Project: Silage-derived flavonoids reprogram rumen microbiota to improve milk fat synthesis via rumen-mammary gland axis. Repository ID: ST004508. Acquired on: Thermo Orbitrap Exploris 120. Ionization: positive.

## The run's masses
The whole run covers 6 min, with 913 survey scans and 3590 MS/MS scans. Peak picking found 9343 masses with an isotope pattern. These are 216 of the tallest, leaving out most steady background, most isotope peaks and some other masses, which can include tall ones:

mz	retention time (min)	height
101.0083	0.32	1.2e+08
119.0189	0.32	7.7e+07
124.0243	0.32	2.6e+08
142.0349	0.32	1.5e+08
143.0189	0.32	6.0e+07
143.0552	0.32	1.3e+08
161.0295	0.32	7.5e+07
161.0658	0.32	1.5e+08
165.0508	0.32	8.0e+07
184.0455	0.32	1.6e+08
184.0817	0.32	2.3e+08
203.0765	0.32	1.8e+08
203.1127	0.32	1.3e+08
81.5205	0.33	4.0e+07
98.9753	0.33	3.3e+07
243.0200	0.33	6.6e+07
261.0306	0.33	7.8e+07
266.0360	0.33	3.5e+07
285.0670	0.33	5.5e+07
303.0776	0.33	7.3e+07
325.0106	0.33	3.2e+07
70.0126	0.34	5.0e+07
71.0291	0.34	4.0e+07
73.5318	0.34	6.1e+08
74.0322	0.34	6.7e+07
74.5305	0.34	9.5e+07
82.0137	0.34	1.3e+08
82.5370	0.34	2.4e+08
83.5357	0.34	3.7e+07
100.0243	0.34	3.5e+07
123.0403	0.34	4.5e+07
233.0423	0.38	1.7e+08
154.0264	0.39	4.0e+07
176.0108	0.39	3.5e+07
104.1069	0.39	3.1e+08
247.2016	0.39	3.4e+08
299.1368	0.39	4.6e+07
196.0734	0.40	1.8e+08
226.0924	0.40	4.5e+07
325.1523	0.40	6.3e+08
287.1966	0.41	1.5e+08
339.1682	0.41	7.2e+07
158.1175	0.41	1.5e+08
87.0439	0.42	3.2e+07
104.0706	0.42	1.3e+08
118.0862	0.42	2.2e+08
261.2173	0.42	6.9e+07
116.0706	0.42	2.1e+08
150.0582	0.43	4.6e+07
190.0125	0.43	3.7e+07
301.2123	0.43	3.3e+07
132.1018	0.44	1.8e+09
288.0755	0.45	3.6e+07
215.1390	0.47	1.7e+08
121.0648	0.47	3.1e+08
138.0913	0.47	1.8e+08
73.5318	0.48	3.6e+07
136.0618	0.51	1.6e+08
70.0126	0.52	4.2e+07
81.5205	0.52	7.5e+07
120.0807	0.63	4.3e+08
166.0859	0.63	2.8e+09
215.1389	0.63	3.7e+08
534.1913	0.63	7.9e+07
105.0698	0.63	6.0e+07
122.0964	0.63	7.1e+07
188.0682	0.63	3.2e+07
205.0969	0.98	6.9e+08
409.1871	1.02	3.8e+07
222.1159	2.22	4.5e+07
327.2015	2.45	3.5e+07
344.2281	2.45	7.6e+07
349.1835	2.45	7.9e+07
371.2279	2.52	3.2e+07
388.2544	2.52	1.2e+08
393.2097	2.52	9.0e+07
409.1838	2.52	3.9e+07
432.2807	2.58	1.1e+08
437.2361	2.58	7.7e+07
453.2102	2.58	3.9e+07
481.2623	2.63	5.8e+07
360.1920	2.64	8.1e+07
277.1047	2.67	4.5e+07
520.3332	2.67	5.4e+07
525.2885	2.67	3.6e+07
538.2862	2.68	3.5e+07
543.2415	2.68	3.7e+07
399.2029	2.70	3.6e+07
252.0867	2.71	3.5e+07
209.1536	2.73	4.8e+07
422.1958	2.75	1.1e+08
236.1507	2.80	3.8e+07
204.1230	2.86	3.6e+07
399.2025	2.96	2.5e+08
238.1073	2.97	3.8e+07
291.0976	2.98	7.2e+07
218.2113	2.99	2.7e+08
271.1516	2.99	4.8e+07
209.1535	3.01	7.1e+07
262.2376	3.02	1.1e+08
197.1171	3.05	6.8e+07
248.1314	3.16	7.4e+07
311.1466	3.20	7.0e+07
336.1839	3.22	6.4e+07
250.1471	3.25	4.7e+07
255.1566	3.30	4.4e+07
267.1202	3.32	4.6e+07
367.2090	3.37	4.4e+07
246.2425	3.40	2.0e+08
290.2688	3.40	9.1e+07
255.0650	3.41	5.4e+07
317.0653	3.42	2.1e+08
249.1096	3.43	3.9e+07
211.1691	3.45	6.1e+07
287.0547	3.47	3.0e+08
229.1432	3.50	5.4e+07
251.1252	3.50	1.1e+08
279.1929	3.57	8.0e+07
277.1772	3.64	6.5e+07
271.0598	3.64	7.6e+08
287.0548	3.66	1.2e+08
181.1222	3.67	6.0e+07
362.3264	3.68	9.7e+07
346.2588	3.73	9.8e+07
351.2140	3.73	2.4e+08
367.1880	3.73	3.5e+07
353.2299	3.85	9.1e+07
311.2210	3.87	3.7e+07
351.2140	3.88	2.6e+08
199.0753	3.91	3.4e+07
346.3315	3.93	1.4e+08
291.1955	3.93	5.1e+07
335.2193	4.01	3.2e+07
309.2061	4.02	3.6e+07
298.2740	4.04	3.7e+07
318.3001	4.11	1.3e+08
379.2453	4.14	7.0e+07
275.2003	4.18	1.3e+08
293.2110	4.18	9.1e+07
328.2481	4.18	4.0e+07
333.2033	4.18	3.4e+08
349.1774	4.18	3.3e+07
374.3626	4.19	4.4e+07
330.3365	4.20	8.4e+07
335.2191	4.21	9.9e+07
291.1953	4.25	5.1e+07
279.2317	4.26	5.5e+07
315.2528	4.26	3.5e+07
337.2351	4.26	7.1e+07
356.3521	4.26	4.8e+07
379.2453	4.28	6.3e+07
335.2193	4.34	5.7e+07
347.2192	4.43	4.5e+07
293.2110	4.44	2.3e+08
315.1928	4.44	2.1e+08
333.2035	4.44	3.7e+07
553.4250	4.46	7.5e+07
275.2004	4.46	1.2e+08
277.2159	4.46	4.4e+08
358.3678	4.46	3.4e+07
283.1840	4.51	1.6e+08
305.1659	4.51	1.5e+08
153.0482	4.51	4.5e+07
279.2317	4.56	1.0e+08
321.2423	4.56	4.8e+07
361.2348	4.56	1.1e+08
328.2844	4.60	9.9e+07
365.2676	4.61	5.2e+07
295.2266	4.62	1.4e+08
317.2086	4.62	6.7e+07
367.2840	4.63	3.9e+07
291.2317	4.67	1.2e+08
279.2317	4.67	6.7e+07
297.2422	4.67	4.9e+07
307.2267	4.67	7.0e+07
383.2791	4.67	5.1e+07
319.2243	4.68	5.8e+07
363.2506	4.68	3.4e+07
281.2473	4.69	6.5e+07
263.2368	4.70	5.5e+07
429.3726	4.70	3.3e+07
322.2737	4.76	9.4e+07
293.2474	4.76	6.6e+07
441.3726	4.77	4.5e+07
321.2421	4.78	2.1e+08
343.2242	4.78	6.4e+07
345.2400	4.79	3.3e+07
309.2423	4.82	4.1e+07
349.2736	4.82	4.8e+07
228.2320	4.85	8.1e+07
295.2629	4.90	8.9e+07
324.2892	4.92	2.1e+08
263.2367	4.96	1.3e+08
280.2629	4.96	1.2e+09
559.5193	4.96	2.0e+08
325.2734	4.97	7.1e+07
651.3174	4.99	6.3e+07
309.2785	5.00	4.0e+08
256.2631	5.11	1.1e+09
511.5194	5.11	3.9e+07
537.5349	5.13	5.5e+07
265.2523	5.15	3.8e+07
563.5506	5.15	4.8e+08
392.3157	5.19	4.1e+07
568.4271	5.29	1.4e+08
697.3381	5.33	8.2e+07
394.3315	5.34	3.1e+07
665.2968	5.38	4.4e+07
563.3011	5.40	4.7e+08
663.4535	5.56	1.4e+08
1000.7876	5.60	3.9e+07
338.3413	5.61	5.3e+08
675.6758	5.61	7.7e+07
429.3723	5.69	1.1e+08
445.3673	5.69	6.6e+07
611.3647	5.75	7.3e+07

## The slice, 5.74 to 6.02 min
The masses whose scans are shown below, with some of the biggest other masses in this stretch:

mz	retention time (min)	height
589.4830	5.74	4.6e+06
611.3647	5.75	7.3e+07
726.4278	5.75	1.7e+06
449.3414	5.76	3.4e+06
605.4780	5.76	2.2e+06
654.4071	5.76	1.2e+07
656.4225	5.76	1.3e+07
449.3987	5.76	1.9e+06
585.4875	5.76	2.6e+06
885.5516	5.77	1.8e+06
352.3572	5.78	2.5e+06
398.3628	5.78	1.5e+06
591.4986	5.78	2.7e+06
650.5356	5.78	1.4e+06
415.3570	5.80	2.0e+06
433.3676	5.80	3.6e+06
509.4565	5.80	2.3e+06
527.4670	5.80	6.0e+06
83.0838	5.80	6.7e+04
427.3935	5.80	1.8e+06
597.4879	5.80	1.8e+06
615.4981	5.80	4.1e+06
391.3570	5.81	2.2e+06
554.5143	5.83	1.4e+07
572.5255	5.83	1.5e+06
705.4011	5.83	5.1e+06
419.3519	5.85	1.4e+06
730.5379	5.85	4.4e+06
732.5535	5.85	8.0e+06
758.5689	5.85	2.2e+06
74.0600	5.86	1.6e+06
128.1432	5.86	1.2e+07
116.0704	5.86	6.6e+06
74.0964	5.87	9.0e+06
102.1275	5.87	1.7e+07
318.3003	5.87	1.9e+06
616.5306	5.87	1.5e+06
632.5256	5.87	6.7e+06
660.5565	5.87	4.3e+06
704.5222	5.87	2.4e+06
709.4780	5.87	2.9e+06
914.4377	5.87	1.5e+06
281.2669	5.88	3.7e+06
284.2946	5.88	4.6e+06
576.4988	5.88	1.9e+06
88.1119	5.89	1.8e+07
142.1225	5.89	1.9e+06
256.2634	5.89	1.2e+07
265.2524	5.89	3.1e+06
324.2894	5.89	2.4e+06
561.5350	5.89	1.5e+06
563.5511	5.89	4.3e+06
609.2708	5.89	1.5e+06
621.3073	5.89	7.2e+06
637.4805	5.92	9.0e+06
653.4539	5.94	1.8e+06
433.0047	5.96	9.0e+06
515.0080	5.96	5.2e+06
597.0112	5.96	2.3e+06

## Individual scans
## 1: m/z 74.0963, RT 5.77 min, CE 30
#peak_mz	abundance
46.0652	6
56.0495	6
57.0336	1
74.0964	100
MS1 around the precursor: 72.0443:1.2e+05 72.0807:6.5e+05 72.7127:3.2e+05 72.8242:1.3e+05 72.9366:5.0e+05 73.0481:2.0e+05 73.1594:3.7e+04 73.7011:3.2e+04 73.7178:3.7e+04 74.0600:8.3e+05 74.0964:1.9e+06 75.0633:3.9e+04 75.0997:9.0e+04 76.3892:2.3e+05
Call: Composition C4H12N+; not identified further.

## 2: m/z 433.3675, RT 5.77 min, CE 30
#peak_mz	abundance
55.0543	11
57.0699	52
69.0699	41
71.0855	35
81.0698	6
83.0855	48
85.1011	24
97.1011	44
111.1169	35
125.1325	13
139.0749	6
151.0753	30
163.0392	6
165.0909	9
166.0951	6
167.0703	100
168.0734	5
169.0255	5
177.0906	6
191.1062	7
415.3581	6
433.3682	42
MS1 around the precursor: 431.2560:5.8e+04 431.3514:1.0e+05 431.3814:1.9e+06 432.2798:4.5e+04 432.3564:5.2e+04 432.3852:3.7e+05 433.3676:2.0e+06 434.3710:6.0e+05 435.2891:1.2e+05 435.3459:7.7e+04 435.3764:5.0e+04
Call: Ion formula probably C28H49O3+. Another ion of the same compound would help confirm this.
Fragment ions: 55.0543: C4H7+; 57.0699: C4H9+; 69.0699: C5H9+; 71.0855: C5H11+; 81.0698: C6H9+; 83.0855: C6H11+; 85.1011: C6H13+; 97.1011: C7H13+; 111.1169: C8H15+; 125.1325: C9H17+; 139.0749: C8H11O2+; 151.0753: C9H11O2+; 165.0909: C10H13O2+; 167.0703: C9H11O3+; 177.0906: C11H13O2+; 191.1062: C12H15O2+; 415.3581: C28H47O2+; 433.3682: C28H49O3+ precursor

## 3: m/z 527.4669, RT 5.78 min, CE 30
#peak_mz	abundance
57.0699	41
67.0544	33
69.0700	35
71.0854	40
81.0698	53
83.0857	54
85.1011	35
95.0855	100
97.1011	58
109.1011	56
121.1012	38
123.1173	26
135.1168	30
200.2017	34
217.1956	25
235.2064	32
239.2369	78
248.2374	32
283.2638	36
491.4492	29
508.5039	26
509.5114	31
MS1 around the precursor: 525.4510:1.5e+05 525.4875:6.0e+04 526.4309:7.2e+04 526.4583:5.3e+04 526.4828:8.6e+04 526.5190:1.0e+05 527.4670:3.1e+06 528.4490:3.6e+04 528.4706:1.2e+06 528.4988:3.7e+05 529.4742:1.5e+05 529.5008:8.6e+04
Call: Ion formula probably C32H63O5+. Another ion of the same compound would help confirm this.
Fragment ions: 57.0699: C4H9+; 67.0544: C5H7+; 69.0700: C5H9+; 71.0854: C5H11+; 81.0698: C6H9+; 83.0857: C6H11+; 85.1011: C6H13+; 95.0855: C7H11+; 97.1011: C7H13+; 109.1011: C8H13+; 121.1012: C9H13+; 123.1173: C9H15+; 135.1168: C10H15+; 217.1956: C16H25+; 235.2064: C16H27O+; 239.2369: C16H31O+; 283.2638: C18H35O2+

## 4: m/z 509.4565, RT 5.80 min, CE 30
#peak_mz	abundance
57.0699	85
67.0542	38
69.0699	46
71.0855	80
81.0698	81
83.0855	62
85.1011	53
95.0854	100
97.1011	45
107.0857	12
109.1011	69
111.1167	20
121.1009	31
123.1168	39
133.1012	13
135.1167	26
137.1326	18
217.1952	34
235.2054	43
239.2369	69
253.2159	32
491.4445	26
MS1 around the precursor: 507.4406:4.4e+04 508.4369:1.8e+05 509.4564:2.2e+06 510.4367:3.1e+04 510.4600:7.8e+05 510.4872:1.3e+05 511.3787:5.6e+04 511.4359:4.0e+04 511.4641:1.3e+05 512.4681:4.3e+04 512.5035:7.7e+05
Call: Composition C32H61O4+; not identified further. Class: Glycerolipids. Possibly formed in the source.
Fragment ions: 57.0699: C4H9+; 67.0542: C5H7+; 69.0699: C5H9+; 71.0855: C5H11+; 81.0698: C6H9+; 83.0855: C6H11+; 85.1011: C6H13+; 95.0854: C7H11+; 97.1011: C7H13+; 107.0857: C8H11+; 109.1011: C8H13+; 111.1167: C8H15+; 121.1009: C9H13+; 123.1168: C9H15+; 133.1012: C10H13+; 135.1167: C10H15+; 137.1326: C10H17+; 217.1952: C16H25+; 235.2054: C16H27O+; 239.2369: C16H31O+; 253.2159: C16H29O2+; 491.4445: C32H59O3+

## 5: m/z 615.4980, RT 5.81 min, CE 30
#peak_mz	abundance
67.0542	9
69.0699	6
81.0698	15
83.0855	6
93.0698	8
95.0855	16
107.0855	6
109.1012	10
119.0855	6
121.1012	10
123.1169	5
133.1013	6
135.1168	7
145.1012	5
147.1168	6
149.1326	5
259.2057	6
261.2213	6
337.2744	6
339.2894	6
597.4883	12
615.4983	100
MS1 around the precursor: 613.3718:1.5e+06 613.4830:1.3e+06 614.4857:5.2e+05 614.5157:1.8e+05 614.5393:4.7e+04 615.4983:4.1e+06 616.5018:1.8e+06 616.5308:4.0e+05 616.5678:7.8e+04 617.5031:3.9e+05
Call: Ion C39H67O5+, likely [M+H]+ of C39H66O5; structure open. Class: Glycerolipids.
Fragment ions: 67.0542: C5H7+; 69.0699: C5H9+; 81.0698: C6H9+; 83.0855: C6H11+; 93.0698: C7H9+; 95.0855: C7H11+; 107.0855: C8H11+; 109.1012: C8H13+; 119.0855: C9H11+; 121.1012: C9H13+; 123.1169: C9H15+; 133.1013: C10H13+; 135.1168: C10H15+; 145.1012: C11H13+; 147.1168: C11H15+; 149.1326: C11H17+; 259.2057: C18H27O+; 261.2213: C18H29O+; 337.2744: C21H37O3+; 339.2894: C21H39O3+; 597.4883: C39H65O4+; 615.4983: C39H67O5+ precursor

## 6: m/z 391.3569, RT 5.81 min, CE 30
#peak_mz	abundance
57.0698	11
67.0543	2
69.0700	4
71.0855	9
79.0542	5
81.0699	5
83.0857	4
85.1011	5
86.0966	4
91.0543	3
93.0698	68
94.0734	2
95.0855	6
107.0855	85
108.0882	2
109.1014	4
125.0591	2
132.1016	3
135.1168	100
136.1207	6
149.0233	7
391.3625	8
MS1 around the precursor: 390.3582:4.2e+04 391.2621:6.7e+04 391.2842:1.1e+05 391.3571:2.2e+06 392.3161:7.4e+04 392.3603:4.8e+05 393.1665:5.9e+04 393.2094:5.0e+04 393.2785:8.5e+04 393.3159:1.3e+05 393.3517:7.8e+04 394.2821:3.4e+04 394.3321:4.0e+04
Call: Ion formula probably C26H47O2+.
Fragment ions: 57.0698: C4H9+; 69.0700: C5H9+; 71.0855: C5H11+; 79.0542: C6H7+; 81.0699: C6H9+; 83.0857: C6H11+; 85.1011: C6H13+; 93.0698: C7H9+; 95.0855: C7H11+; 107.0855: C8H11+; 109.1014: C8H13+; 135.1168: C10H15+

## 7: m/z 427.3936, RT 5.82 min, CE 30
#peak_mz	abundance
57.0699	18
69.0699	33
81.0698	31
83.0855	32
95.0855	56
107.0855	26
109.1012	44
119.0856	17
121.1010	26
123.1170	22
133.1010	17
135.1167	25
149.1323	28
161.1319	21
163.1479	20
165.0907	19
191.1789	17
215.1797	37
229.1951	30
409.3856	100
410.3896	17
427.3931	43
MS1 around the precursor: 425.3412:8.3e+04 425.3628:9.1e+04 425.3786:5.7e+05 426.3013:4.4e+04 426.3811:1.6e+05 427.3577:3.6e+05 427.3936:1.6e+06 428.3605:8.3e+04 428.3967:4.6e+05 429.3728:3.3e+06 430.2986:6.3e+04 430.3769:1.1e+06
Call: Low-mass fragments fit 163.1479 C12H19+, 149.1323 C11H17+, 135.1167 C10H15+, 133.1010 C10H13+, 123.1170 C9H15+, 121.1010 C9H13+, 119.0856 C9H11+, 109.1012 C8H13+, 107.0855 C8H11+, 95.0855 C7H11+, 83.0855 C6H11+, 81.0698 C6H9+, 69.0699 C5H9+, 57.0699 C4H9+.

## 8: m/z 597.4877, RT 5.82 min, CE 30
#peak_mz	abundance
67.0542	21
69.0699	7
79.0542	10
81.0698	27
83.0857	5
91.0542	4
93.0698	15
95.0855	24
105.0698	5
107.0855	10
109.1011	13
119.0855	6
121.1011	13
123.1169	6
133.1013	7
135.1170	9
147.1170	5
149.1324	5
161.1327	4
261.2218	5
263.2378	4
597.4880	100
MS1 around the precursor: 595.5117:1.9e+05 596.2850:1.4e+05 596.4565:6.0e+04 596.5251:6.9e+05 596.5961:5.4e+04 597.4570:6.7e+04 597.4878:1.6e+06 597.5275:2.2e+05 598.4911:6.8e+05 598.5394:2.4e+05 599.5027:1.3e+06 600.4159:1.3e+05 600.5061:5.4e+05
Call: Appears at about the same time as scan 5, and the two masses fit one molecule, C39H66O5, as [M+H]+ there and [M+H-H2O]+ here. The ion is then C39H65O4+.
Fragment ions: 67.0542: C5H7+; 69.0699: C5H9+; 79.0542: C6H7+; 81.0698: C6H9+; 83.0857: C6H11+; 91.0542: C7H7+; 93.0698: C7H9+; 95.0855: C7H11+; 105.0698: C8H9+; 107.0855: C8H11+; 109.1011: C8H13+; 119.0855: C9H11+; 121.1011: C9H13+; 123.1169: C9H15+; 133.1013: C10H13+; 135.1170: C10H15+; 147.1170: C11H15+; 149.1324: C11H17+; 161.1327: C12H17+; 261.2218: C18H29O+; 263.2378: C18H31O+; 597.4880: C39H65O4+ precursor

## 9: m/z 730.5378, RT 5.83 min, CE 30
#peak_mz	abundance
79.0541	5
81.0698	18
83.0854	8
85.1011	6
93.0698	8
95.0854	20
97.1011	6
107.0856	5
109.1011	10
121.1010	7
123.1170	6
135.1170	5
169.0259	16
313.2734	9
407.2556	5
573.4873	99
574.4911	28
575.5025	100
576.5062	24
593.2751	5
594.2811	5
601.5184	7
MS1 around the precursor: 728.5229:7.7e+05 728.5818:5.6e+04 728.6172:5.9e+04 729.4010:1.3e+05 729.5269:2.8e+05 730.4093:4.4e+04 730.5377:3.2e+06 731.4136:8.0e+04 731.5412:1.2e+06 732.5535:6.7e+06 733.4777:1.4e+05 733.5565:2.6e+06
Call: Composition C40H77NO8P+; not identified further. Class: Glycerophospholipids.
Fragment ions: 79.0541: C6H7+; 81.0698: C6H9+; 83.0854: C6H11+; 85.1011: C6H13+; 93.0698: C7H9+; 95.0854: C7H11+; 97.1011: C7H13+; 107.0856: C8H11+; 109.1011: C8H13+; 121.1010: C9H13+; 123.1170: C9H15+; 135.1170: C10H15+; 169.0259: C4H10O5P+; 313.2734: C19H37O3+; 407.2556: C20H40O6P+; 573.4873: C37H65O4+; 575.5025: C37H67O4+; 601.5184: C39H69O4+

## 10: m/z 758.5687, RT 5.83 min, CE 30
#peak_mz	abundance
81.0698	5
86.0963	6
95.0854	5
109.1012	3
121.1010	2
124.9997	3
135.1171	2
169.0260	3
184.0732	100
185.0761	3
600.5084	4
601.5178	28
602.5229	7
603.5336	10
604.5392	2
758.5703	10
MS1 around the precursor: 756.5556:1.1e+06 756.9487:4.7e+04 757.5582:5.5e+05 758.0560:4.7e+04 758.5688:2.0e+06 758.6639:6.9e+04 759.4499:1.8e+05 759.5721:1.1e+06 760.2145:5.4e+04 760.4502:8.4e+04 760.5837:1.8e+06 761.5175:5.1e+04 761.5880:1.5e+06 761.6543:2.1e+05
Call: phosphatidylcholine; PC 34:2; C42H80NO8P; [M+H]+.
Fragment ions: 81.0698: C6H9+; 86.0963: C5H12N+; 95.0854: C7H11+; 184.0732: C5H15NO4P+; 601.5178: C39H69O4+; 603.5336: C39H71O4+; 758.5703: C42H81NO8P+ precursor

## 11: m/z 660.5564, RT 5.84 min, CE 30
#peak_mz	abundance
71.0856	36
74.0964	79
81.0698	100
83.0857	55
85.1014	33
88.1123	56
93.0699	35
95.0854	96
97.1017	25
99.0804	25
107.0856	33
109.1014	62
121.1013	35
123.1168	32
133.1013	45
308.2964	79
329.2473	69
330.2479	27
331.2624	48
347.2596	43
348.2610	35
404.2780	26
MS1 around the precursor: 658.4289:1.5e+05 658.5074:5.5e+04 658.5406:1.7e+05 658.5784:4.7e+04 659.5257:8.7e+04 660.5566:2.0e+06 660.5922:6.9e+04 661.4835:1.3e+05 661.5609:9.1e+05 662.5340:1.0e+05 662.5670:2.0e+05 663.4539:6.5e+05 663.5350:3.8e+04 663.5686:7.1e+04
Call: Candidate ion formulas, none certain: C41H74NO5+, score 0.83. If C41H74NO5+: fragments: 331.2624 C22H35O2+, 329.2473 C22H33O2+, 133.1013 C10H13+, 123.1168 C9H15+, 121.1013 C9H13+, 109.1014 C8H13+, 107.0856 C8H11+, 99.0804 C6H11O+, 97.1017 C7H13+, 95.0854 C7H11+, 93.0699 C7H9+, 85.1014 C6H13+, 83.0857 C6H11+, 81.0698 C6H9+, 71.0856 C5H11+.

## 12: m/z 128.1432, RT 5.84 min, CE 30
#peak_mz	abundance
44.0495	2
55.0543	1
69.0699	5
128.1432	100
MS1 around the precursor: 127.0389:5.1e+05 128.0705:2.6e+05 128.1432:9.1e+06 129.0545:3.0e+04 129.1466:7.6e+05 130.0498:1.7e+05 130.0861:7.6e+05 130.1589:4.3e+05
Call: Composition C8H18N+; not identified further.
Fragment ions: 44.0495: C2H6N+; 55.0543: C4H7+; 69.0699: C5H9+; 128.1432: C8H18N+ precursor

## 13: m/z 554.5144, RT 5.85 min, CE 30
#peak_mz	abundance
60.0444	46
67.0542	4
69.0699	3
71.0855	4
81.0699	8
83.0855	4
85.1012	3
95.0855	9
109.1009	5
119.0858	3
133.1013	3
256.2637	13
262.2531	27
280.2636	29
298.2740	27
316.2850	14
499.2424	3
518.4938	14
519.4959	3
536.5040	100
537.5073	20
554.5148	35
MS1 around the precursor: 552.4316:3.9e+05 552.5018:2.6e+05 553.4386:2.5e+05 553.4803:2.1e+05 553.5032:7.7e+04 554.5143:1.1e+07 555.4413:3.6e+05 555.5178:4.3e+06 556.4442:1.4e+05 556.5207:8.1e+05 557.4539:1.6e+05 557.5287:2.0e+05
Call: Ion C34H68NO4+, likely [M+H]+ of C34H67NO4; structure open. Class: Sphingolipids.
Fragment ions: 60.0444: C2H6NO+; 67.0542: C5H7+; 71.0855: C5H11+; 81.0699: C6H9+; 83.0855: C6H11+; 95.0855: C7H11+; 109.1009: C8H13+; 256.2637: C16H34NO+; 262.2531: C18H32N+; 280.2636: C18H34NO+; 298.2740: C18H36NO2+; 316.2850: C18H38NO3+; 518.4938: C34H64NO2+; 536.5040: C34H66NO3+; 554.5148: C34H68NO4+ precursor

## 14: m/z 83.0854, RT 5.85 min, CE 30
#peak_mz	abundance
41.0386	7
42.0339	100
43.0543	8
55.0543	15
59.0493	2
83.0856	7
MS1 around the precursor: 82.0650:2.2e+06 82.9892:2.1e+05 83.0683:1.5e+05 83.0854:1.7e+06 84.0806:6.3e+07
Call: Composition C6H11+; not identified further. Possibly formed in the source. Some main peaks are unassigned, so the spectrum may be mixed.

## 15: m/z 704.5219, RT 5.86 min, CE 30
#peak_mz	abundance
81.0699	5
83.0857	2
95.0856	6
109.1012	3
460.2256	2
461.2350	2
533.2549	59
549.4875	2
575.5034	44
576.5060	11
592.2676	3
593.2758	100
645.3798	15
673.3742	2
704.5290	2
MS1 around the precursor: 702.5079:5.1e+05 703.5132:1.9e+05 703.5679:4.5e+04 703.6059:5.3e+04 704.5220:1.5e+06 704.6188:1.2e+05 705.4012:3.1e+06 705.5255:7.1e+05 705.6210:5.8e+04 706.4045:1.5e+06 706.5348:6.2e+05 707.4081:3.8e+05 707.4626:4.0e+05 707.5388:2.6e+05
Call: Ion formula probably C38H75NO8P+. Some main peaks are unassigned, so the spectrum may be mixed.

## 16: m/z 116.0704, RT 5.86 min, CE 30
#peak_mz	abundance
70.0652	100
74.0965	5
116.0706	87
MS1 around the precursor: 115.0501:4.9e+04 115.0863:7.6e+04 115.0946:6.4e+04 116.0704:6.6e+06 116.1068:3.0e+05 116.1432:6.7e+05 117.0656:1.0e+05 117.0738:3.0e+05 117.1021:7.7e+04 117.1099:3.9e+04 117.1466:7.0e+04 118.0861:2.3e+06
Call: Ion C5H10NO2+, likely [M+H]+ of C5H9NO2; structure open. Class: Carboxylic acids and derivatives.
Fragment ions: 70.0652: C4H8N+; 116.0706: C5H10NO2+ precursor
Ranked candidates for C5H9NO2 [M+H]+: 34% Proline, O=C(O)C1CCCN1; 3% Allylglycine, C=CCC(N)C(=O)O; 63% something else

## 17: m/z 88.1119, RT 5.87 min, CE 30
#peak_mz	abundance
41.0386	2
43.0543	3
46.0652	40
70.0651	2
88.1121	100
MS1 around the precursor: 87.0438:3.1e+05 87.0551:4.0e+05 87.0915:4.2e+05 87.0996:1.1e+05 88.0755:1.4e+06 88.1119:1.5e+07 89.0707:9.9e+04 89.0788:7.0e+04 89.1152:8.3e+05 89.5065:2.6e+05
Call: Ion formula probably C5H14N+. Class: Organonitrogen compounds.
Fragment ions: 43.0543: C3H7+; 46.0652: C2H8N+; 88.1121: C5H14N+ precursor

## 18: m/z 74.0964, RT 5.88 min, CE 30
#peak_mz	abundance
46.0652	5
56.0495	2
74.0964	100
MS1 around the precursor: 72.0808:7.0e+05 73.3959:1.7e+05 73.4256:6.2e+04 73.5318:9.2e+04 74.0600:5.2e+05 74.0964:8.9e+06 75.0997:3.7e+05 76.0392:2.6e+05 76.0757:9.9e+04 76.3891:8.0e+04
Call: Composition C4H12N+; not identified further. Class: Organonitrogen compounds.
Fragment ions: 46.0652: C2H8N+; 74.0964: C4H12N+ precursor

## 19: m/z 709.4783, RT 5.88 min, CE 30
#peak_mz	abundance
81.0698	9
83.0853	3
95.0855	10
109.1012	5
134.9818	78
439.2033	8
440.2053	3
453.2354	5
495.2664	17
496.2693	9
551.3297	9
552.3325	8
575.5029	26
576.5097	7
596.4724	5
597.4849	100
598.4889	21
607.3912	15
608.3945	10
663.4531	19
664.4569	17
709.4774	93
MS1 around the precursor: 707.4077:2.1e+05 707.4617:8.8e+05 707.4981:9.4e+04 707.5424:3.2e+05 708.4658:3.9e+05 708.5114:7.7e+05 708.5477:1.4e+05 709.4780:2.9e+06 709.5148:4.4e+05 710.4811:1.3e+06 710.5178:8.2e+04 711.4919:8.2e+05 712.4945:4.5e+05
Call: Ion C38H71NaO8P+, likely [M+Na]+ of C38H71O8P; structure open.
Fragment ions: 81.0698: C6H9+; 95.0855: C7H11+; 109.1012: C8H13+; 134.9818: CH5NaO4P+; 709.4774: C38H71NaO8P+ precursor
Ranked candidates for C38H71O8P [M+Na]+: 13% CCCCCC=CCC=CCCCCCCCC(=O)OC(COC(=O)CCCCCCCCCCCCCCC)COP(=O)(O)OC; 6% CCCCCC=CCC=CCCCCCCCCCC(=O)OC(COC(=O)CCCCCCCCCCCCC)COP(=O)(O)OC; 4% CCCCCCC=CCC=CCCCCCCCC(=O)OC(COC(=O)CCCCCCCCCCCCCC)COP(=O)(O)OC; 3% CCCCC=CCC=CCCCCCCCC(=O)OC(COC(=O)CCCCCCCCCCCCCCCC)COP(=O)(O)OC; 74% something else

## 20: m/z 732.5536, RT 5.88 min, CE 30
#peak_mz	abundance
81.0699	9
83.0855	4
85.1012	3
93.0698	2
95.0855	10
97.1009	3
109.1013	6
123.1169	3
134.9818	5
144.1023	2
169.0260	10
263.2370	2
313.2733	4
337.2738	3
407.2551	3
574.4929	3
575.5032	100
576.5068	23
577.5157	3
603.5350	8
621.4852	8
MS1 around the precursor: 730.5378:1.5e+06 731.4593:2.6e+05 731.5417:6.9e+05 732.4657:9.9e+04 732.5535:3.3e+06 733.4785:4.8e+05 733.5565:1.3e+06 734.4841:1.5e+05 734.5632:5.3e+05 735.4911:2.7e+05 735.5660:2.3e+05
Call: Ion formula probably C40H79NO8P+.
Fragment ions: 81.0699: C6H9+; 83.0855: C6H11+; 95.0855: C7H11+; 109.1013: C8H13+; 169.0260: C4H10O5P+; 313.2733: C19H37O3+; 575.5032: C37H67O4+; 603.5350: C39H71O4+; 621.4852: C34H70O7P+

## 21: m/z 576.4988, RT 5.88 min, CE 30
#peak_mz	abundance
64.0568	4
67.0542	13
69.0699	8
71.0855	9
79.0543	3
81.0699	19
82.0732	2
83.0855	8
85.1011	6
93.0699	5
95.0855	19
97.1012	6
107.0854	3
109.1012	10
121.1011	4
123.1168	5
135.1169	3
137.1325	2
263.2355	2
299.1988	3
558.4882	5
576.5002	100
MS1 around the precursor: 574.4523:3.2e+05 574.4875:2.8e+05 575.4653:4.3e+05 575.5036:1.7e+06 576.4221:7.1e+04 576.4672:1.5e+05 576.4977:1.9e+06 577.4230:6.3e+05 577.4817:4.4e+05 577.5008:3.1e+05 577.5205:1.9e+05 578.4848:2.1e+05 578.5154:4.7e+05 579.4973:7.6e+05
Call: A weak lead: Cer 36:3;O4, C36H67NO5, [M+H-H2O]+.
Fragment ions: 67.0542: C5H7+; 69.0699: C5H9+; 71.0855: C5H11+; 79.0543: C6H7+; 81.0699: C6H9+; 83.0855: C6H11+; 85.1011: C6H13+; 93.0699: C7H9+; 95.0855: C7H11+; 97.1012: C7H13+; 107.0854: C8H11+; 109.1012: C8H13+; 121.1011: C9H13+; 123.1168: C9H15+; 135.1169: C10H15+; 137.1325: C10H17+; 558.4882: C36H64NO3+; 576.5002: C36H66NO4+ precursor

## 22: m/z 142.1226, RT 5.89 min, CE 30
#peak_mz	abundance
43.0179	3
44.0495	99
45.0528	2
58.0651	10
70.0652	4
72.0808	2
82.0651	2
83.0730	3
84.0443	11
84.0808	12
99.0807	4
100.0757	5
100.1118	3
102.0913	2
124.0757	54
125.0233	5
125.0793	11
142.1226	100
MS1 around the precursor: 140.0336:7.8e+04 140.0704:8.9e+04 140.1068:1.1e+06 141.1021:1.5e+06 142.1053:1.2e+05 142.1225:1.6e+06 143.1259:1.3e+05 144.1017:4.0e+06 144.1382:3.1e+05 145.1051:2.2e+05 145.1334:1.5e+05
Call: Ion C8H16NO+, likely [M+H]+ of C8H15NO; structure open.
Fragment ions: 44.0495: C2H6N+; 58.0651: C3H8N+; 84.0443: C4H6NO+; 84.0808: C5H10N+; 100.0757: C5H10NO+; 142.1226: C8H16NO+ precursor

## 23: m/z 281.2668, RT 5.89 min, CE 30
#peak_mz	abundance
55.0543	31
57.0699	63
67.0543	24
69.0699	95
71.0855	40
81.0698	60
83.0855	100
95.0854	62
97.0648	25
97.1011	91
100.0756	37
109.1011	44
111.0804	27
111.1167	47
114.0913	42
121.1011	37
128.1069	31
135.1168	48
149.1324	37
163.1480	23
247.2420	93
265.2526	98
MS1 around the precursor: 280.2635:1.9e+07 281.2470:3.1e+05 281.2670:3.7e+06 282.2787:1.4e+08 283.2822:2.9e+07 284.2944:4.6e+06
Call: A weak lead: FA 18:2 amide, C18H33NO, [M+H]+. The selected precursor is its M+1 isotope peak.

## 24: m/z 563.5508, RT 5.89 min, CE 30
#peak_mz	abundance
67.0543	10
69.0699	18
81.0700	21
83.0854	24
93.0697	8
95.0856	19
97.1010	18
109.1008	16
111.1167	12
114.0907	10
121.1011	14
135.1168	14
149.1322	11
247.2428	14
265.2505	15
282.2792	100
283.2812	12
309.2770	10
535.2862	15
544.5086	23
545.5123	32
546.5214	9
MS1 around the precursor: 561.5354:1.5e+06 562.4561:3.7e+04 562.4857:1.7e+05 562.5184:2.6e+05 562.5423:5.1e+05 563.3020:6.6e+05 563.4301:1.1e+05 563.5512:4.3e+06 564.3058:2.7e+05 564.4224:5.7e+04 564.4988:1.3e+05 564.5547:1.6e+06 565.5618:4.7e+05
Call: Composition C36H71N2O2+; not identified further. Class: Fatty Acyls.
Fragment ions: 67.0543: C5H7+; 69.0699: C5H9+; 81.0700: C6H9+; 83.0854: C6H11+; 93.0697: C7H9+; 95.0856: C7H11+; 97.1010: C7H13+; 109.1008: C8H13+; 111.1167: C8H15+; 114.0907: C6H12NO+; 121.1011: C9H13+; 135.1168: C10H15+; 149.1322: C11H17+; 247.2428: C18H31+; 282.2792: C18H36NO+

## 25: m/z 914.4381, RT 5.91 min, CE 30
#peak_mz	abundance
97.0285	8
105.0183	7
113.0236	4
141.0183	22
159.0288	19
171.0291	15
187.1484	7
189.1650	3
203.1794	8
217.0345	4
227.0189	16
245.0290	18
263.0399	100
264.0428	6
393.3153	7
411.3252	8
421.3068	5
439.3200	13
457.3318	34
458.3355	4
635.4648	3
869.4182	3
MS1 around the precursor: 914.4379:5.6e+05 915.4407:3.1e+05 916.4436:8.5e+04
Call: Ion C44H68NO19+, likely [M+NH4]+ of C44H64O19; structure open. Another ion of the same compound would help confirm this.
Fragment ions: 97.0285: C5H5O2+; 105.0183: C3H5O4+; 113.0236: C5H5O3+; 141.0183: C6H5O4+; 159.0288: C6H7O5+; 171.0291: C7H7O5+; 187.1484: C14H19+; 203.1794: C15H23+; 217.0345: C8H9O7+; 227.0189: C9H7O7+; 245.0290: C9H9O8+; 263.0399: C9H11O9+; 393.3153: C28H41O+; 411.3252: C28H43O2+; 439.3200: C29H43O3+; 457.3318: C29H45O4+

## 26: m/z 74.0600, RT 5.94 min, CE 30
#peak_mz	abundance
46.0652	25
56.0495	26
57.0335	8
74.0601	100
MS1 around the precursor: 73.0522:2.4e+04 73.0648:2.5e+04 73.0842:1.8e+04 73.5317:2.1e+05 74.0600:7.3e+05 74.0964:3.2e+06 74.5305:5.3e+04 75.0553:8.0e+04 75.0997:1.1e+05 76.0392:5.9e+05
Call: Ion C3H8NO+, likely [M+H]+ of C3H7NO; structure open. The spectrum may be mixed.
Fragment ions: 46.0652: C2H8N+; 56.0495: C3H6N+; 57.0335: C3H5O+; 74.0601: C3H8NO+ precursor
Ranked candidates for C3H7NO [M+H]+: 37% Aminoacetone, CC(=O)CN; 9% Propanamide, CCC(N)=O; 3% 2-aminoprop-2-en-1-ol, C=C(N)CO; 51% something else

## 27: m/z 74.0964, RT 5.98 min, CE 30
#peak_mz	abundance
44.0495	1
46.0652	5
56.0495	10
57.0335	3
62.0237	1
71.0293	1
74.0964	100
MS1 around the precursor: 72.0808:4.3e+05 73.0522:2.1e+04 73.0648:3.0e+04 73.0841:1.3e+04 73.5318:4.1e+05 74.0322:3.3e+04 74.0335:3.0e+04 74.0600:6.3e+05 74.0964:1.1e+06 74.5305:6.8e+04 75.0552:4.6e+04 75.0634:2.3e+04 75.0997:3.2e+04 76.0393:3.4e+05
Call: Ion formula probably C4H12N+. This scan alone may not settle the call. The spectrum may be mixed.

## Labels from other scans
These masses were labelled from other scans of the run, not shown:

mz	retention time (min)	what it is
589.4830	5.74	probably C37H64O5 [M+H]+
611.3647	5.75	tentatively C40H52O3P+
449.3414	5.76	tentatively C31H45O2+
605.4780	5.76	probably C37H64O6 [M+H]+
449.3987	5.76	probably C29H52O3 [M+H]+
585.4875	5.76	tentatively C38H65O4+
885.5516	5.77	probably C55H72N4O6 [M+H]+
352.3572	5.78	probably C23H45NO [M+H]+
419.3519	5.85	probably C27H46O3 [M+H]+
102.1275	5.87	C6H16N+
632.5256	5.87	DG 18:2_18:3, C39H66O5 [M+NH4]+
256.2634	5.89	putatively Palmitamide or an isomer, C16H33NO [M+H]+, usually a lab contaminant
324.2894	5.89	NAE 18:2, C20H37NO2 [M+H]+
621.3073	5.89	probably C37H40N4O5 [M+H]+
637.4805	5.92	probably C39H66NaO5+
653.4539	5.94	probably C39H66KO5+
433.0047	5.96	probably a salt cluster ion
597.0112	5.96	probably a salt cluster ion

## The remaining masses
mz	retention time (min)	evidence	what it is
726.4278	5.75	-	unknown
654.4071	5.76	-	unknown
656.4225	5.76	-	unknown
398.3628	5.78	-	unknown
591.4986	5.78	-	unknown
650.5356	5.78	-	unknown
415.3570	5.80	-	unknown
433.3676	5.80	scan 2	tentatively C28H49O3+
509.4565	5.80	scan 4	C32H61O4+
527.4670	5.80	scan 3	tentatively C32H63O5+
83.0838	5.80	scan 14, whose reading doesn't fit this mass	unknown
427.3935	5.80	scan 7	unknown
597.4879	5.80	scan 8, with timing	probably [M+H-H2O]+ of the molecule that gives 615.4981 (C39H66O5)
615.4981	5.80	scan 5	probably C39H66O5 [M+H]+
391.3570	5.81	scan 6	tentatively C26H47O2+
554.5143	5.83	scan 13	probably C34H67NO4 [M+H]+
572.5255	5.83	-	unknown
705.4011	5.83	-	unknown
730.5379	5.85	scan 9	C40H77NO8P+
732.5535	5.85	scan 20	tentatively C40H79NO8P+
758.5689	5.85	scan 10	PC 34:2, C42H80NO8P [M+H]+
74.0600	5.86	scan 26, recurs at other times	probably C3H7NO [M+H]+ (the spectrum may be mixed) (perhaps background, or a peak's tail)
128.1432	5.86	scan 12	C8H18N+
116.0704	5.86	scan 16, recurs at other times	probably C5H9NO2 [M+H]+ (perhaps background, or a peak's tail)
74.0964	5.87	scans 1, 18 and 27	probably C4H12N+
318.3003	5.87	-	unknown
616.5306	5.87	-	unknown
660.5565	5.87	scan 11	unknown
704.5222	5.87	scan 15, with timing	probably [M+NH4]+ of the molecule that gives 709.4780 (C38H71O8P)
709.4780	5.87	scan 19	probably C38H71O8P [M+Na]+
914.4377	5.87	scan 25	probably C44H64O19 [M+NH4]+
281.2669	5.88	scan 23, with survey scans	probably an isotope peak of 280.2634
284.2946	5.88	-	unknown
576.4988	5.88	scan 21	tentatively Cer 36:3;O4, C36H67NO5 [M+H-H2O]+
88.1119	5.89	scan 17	tentatively C5H14N+
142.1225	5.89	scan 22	probably C8H15NO [M+H]+
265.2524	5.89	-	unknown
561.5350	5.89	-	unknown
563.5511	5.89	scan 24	C36H71N2O2+
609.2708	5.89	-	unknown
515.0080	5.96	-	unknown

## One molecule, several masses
- At 5.80 min, 2 masses probably come from one molecule, C39H66O5: 615.4981 [M+H]+ and 597.4879 [M+H-H2O]+.
- At 5.87 min, 2 masses probably come from one molecule, C38H71O8P: 709.4780 [M+Na]+ and 704.5222 [M+NH4]+.